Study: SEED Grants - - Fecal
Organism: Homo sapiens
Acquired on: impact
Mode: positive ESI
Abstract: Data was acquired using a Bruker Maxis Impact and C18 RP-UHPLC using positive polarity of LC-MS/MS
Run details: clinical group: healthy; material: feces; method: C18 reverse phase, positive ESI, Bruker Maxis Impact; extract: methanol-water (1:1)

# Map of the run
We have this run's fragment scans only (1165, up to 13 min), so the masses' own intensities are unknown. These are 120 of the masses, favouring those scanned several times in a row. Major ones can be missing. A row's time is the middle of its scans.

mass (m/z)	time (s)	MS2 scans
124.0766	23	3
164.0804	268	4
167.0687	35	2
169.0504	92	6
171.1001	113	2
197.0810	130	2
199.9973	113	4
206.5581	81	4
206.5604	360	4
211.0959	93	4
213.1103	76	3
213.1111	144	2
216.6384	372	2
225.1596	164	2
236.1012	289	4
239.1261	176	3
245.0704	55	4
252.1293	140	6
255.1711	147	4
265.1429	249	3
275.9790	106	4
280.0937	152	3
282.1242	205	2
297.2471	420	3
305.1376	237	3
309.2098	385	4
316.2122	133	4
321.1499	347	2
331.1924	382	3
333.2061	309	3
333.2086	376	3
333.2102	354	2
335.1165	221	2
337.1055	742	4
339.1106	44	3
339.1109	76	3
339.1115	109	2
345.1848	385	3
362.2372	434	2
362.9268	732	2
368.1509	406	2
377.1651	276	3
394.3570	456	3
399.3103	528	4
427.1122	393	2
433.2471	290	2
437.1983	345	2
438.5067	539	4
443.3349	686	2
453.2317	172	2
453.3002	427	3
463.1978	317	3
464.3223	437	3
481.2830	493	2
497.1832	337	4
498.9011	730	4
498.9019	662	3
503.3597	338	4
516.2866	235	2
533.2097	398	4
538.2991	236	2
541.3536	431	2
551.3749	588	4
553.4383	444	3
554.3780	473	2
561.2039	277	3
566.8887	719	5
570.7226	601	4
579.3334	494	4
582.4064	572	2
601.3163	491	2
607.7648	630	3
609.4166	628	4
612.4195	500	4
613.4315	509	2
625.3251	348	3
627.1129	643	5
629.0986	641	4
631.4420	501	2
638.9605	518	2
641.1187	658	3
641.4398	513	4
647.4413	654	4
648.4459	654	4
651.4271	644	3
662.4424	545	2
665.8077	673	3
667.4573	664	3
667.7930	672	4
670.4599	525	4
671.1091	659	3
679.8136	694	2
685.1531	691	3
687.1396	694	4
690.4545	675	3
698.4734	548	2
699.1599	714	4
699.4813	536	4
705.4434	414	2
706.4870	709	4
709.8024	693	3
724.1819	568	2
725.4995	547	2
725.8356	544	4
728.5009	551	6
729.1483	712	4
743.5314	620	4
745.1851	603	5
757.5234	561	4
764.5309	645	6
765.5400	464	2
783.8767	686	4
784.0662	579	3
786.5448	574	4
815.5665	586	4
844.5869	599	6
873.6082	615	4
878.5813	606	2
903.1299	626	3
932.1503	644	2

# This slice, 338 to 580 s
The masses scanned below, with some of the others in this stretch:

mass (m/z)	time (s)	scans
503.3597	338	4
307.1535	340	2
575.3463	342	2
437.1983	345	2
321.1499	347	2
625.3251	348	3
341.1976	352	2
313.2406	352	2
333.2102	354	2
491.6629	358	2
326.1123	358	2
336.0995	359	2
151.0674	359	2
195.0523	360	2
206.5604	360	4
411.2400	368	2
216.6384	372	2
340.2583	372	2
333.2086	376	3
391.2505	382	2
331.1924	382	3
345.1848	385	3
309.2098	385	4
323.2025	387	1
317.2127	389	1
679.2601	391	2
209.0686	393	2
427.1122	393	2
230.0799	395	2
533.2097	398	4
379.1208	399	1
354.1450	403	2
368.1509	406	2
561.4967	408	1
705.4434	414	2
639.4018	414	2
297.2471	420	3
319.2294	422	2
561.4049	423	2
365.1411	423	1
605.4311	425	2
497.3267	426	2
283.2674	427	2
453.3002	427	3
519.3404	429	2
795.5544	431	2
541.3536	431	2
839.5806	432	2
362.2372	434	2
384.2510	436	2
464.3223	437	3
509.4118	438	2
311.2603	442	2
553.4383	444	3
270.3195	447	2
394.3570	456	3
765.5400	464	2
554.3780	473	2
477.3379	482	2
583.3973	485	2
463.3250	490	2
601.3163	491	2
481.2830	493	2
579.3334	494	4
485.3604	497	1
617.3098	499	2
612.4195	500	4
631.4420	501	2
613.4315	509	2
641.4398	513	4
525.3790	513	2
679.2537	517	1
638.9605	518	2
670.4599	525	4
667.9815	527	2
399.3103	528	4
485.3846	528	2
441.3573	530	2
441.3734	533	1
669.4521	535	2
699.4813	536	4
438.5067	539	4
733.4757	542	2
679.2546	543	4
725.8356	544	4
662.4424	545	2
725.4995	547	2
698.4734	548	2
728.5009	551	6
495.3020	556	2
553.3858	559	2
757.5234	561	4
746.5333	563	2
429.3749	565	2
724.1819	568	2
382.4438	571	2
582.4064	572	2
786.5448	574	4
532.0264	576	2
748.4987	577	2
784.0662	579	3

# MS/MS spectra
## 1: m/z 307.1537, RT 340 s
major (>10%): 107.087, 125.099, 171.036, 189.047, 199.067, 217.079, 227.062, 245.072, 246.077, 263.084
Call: Fragments with one fitting formula: 107.087 C8H11+.

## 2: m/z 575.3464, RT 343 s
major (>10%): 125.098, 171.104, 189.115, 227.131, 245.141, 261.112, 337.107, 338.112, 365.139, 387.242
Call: Tentative composition C29H51O11+. This scan alone may not settle the call. Much of the strong signal is not assigned to this ion.

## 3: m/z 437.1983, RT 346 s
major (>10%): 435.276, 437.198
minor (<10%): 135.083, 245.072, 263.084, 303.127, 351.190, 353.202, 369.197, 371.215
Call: Tentative composition C24H30NaO6+. This scan alone may not settle the call.

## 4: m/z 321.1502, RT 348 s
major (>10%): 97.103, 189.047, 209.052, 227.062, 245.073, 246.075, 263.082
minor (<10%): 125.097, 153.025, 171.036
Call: Likely metal adduct ion. (p = 0.56)

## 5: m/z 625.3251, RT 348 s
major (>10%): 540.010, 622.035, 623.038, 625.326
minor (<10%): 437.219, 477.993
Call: Tentative composition C30H50NaO12+. Another ion of the same compound would help confirm this. Much of the strong signal is not assigned to this ion.

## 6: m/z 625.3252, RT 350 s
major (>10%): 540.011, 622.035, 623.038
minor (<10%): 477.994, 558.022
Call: Tentative composition C30H50NaO12+. Another ion of the same compound would help confirm this. Much of the strong signal is not assigned to this ion.

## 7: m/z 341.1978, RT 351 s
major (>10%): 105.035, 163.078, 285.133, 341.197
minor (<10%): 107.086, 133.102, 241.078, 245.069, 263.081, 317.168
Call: Mass differences fit C4H8 to 285.133. Fragments with one fitting formula: 107.086 C8H11+.

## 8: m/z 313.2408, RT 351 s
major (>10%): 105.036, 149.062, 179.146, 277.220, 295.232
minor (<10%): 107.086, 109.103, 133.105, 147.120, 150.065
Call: Composition C18H33O4+; not identified further. This scan alone may not settle the call. (p = 0.96).
Fragment ions: 107.086 C8H11+ | 109.103 C8H13+ | 149.062 C9H9O2+

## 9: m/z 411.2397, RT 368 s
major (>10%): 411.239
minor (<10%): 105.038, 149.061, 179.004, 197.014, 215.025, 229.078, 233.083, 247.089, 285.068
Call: No annotation.

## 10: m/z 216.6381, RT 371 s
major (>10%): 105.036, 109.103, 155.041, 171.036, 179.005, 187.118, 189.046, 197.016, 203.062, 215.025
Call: No annotation.

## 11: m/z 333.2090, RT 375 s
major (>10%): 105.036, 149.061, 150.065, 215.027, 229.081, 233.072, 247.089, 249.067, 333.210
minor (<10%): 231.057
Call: Tentative composition C20H29O4+. This scan alone may not settle the call. Much of the strong signal is not assigned to this ion.

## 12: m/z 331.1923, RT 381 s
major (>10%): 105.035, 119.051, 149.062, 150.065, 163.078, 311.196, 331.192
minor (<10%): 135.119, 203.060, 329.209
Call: Tentative composition C20H27O4+. This scan alone may not settle the call. Much of the strong signal is not assigned to this ion.

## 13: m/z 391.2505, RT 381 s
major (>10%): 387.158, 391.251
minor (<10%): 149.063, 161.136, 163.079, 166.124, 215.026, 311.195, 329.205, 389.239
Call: Composition C21H36NaO5+; not identified further. Another ion of the same compound would help confirm this.

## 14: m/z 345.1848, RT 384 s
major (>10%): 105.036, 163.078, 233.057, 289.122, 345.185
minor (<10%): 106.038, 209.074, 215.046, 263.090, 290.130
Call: Tentative composition C15H31NaO5P+. Another ion of the same compound would help confirm this. Much of the strong signal is not assigned to this ion.

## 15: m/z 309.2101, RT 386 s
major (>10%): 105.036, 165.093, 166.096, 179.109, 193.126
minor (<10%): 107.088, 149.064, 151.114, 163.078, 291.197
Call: Tentative composition C18H29O4+. This scan alone may not settle the call. Much of the strong signal is not assigned to this ion.

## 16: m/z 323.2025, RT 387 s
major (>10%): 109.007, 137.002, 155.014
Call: Composition C15H32O5P+; not identified further. Much of the strong signal is not assigned to this ion.

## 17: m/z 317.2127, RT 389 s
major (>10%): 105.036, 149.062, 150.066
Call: Candidate ion formulas, none certain: C17H33O3S+, score 0.32.

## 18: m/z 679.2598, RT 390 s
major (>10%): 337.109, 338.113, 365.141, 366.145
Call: Candidate ion formulas, none certain: C33H43O15+, score 0.46.

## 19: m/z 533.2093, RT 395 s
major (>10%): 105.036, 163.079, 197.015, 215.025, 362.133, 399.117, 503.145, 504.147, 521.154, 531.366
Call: Tentative composition C26H26FN8O4+. This spectrum alone may not be enough to confirm it. (p = 0.61).
Fragment ions: 105.036 C4H6FO2+ | 163.079 C7H12FO3+
Ranked candidates for C26H25FN8O4 [M+H]+: 0.43 C#CCN(Cc1cc2c(=O)[nH]c(C)nc2cc1C)c1ccc(C(=O)NC(CCc2nn[nH]n2)C(=O)O)c(F)c1 | 0.57 other

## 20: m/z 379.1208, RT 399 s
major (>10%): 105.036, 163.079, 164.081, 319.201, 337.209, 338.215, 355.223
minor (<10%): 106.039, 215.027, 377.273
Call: Tentative composition C20H20NaO6+. This scan alone may not settle the call. Much of the strong signal is not assigned to this ion.

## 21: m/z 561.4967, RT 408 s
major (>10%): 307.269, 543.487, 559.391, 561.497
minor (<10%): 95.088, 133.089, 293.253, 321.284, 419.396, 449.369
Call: Mass differences fit H2O to 543.487.

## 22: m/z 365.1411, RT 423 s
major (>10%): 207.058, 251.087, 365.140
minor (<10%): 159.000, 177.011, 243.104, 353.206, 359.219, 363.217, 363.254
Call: Tentative composition C20H22NaO5+. This scan alone may not settle the call.

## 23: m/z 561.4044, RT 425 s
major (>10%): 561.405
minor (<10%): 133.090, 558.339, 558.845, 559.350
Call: Tentative composition C28H58NaO9+. This scan alone may not settle the call.

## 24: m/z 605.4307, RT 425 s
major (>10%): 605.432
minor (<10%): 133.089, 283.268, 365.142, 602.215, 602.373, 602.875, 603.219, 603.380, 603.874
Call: Tentative composition C30H62NaO10+. This scan alone may not settle the call.

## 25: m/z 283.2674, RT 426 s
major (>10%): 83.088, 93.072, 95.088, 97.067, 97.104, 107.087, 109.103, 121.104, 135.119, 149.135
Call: Fragments with one fitting formula: 109.103 C8H13+.

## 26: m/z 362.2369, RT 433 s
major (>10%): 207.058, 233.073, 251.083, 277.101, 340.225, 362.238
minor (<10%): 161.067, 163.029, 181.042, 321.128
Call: Reads as calcium adduct ion (CaC17H39N2OCl+). (p = 0.65)

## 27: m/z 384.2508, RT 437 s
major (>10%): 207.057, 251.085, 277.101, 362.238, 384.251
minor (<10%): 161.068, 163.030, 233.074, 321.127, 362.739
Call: Reads as calcium adduct ion (CaC16H39N3O3Na+). (p = 0.54)

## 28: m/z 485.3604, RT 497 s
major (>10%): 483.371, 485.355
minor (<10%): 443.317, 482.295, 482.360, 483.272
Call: Composition C29H50NaO4+; not identified further. Another ion of the same compound would help confirm this.

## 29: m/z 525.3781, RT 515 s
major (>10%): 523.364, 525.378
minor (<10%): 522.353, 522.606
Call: Composition C28H54NaO7+; not identified further. This scan alone may not settle the call.

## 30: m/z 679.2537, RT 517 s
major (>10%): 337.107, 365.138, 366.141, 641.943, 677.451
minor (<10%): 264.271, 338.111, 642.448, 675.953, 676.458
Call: Candidate ion formulas, none certain: C40H39O10+, score 0.18.

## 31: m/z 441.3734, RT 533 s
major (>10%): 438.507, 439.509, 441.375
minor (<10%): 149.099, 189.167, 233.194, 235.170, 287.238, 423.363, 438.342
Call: Composition C30H49O2+; not identified further. This scan alone may not settle the call.

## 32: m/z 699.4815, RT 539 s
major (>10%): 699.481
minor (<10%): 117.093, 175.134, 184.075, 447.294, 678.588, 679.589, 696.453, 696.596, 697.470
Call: A weak lead: PC 30:4, C38H68NO8P, [M+H]+. The selected precursor is its M+1 isotope peak. (p = 0.52)

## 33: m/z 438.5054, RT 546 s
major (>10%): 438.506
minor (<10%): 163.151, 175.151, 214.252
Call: Tentative composition C30H64N+.

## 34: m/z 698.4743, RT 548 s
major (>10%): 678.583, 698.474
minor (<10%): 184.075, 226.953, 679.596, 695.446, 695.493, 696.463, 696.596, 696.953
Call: [M+H]+ of PC 30:4, C38H68NO8P (rule-based lipid annotation).

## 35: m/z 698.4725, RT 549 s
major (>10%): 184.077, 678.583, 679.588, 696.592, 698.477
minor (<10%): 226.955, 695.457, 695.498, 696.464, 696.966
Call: Tentative composition C38H69NO8P+. This scan alone may not settle the call.

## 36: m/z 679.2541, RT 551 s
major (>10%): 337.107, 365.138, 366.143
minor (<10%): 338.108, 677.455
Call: Candidate ion formulas, none certain: C40H39O10+, score 0.39.

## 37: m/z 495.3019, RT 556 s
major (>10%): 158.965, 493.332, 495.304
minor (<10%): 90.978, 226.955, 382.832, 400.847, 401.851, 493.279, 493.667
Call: Composition C29H45NaO3P+; not identified further. Another ion of the same compound would help confirm this.

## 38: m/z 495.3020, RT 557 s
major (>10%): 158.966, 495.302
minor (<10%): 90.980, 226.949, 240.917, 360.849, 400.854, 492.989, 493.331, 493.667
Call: Composition C29H45NaO3P+; not identified further. Another ion of the same compound would help confirm this.

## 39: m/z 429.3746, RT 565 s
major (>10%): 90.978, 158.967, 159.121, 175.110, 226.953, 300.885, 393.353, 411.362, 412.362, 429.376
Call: Ion C29H49O2+, likely [M+H]+ of C29H48O2; structure open.

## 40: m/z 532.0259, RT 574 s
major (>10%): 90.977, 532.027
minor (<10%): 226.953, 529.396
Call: Likely inorganic or metal-containing ion. This scan alone may not settle the call. (p = 0.75)

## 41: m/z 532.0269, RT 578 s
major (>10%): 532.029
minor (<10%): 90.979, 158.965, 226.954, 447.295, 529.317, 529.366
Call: Likely inorganic or metal-containing ion. This scan alone may not settle the call. (p = 0.73)

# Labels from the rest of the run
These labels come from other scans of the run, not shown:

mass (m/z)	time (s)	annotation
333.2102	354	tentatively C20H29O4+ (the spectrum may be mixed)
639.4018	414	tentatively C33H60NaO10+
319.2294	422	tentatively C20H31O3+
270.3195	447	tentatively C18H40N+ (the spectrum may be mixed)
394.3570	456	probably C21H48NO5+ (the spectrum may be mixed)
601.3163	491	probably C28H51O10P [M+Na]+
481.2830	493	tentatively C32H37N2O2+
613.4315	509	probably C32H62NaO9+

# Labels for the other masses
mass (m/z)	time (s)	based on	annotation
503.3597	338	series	probably a PEG-type polymer or detergent, one of a series with steps of C2H4O
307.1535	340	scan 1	not assigned
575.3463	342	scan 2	tentatively C29H51O11+ (the spectrum may be mixed)
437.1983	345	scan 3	tentatively C24H30NaO6+
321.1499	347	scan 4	probably a metal adduct ion
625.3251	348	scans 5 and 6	tentatively C30H50NaO12+ (the spectrum may be mixed)
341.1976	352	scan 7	not assigned
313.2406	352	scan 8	probably C18H33O4+
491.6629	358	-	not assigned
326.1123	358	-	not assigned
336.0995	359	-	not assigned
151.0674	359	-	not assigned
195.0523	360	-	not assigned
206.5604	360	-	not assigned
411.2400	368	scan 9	not assigned
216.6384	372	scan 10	not assigned
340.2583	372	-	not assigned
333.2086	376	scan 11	tentatively C20H29O4+ (the spectrum may be mixed)
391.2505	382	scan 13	probably C21H36NaO5+
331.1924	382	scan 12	tentatively C20H27O4+ (the spectrum may be mixed)
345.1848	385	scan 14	tentatively C15H31NaO5P+ (the spectrum may be mixed)
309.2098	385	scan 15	tentatively C18H29O4+ (the spectrum may be mixed)
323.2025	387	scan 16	probably C15H32O5P+ (the spectrum may be mixed)
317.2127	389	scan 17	not assigned
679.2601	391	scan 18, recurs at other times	not assigned (perhaps background, or a peak's tail)
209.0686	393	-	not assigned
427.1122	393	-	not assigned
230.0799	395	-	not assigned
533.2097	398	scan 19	tentatively C26H26FN8O4+
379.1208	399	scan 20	tentatively C20H20NaO6+ (the spectrum may be mixed)
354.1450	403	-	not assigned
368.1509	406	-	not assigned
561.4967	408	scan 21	not assigned
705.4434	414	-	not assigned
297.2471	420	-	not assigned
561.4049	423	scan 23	tentatively C28H58NaO9+, in a PEG-type series, so probably a contaminant
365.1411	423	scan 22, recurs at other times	tentatively C20H22NaO5+ (perhaps background, or a peak's tail)
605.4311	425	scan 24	tentatively C30H62NaO10+, in a PEG-type series, so probably a contaminant
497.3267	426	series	probably a PEG-type polymer or detergent, one of a series with steps of C2H4O
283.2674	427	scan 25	not assigned
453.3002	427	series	probably a PEG-type polymer or detergent, one of a series with steps of C2H4O
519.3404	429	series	probably a PEG-type polymer or detergent, one of a series with steps of C2H4O
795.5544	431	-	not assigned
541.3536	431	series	probably a PEG-type polymer or detergent, one of a series with steps of C2H4O
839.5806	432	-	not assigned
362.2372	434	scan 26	probably a calcium adduct ion, in a PEG-type series, so probably a contaminant
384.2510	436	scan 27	probably a calcium adduct ion, in a PEG-type series, so probably a contaminant
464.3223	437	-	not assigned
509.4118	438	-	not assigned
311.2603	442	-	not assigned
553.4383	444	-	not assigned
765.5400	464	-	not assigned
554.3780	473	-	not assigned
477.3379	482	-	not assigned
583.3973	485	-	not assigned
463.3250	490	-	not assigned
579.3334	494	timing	probably [M+H]+ of the molecule that gives 601.3163 (C28H51O10P)
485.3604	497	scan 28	probably C29H50NaO4+
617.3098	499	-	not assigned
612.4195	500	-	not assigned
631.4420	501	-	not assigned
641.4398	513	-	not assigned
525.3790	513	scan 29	probably C28H54NaO7+
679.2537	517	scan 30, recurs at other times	not assigned (perhaps background, or a peak's tail)
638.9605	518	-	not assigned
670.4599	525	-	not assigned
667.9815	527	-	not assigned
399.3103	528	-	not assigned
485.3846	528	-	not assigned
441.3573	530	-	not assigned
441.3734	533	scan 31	probably C30H49O2+
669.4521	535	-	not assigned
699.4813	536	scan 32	perhaps an isotope peak of C38H69NO8P+
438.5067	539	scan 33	tentatively C30H64N+
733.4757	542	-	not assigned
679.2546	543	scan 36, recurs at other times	not assigned (perhaps background, or a peak's tail)
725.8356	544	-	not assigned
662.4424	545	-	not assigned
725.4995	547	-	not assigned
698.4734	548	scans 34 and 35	PC 30:4, C38H68NO8P [M+H]+
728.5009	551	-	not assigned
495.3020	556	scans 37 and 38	probably C29H45NaO3P+
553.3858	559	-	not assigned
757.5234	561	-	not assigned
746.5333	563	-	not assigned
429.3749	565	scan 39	probably C29H48O2 [M+H]+
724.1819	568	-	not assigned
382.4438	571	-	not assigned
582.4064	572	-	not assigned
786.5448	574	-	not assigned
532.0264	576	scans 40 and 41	probably an inorganic or metal-containing ion
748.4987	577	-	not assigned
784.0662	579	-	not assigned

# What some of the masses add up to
- At 491 s, 2 masses probably come from one molecule, C28H51O10P: 601.3163 [M+Na]+ and 579.3334 [M+H]+.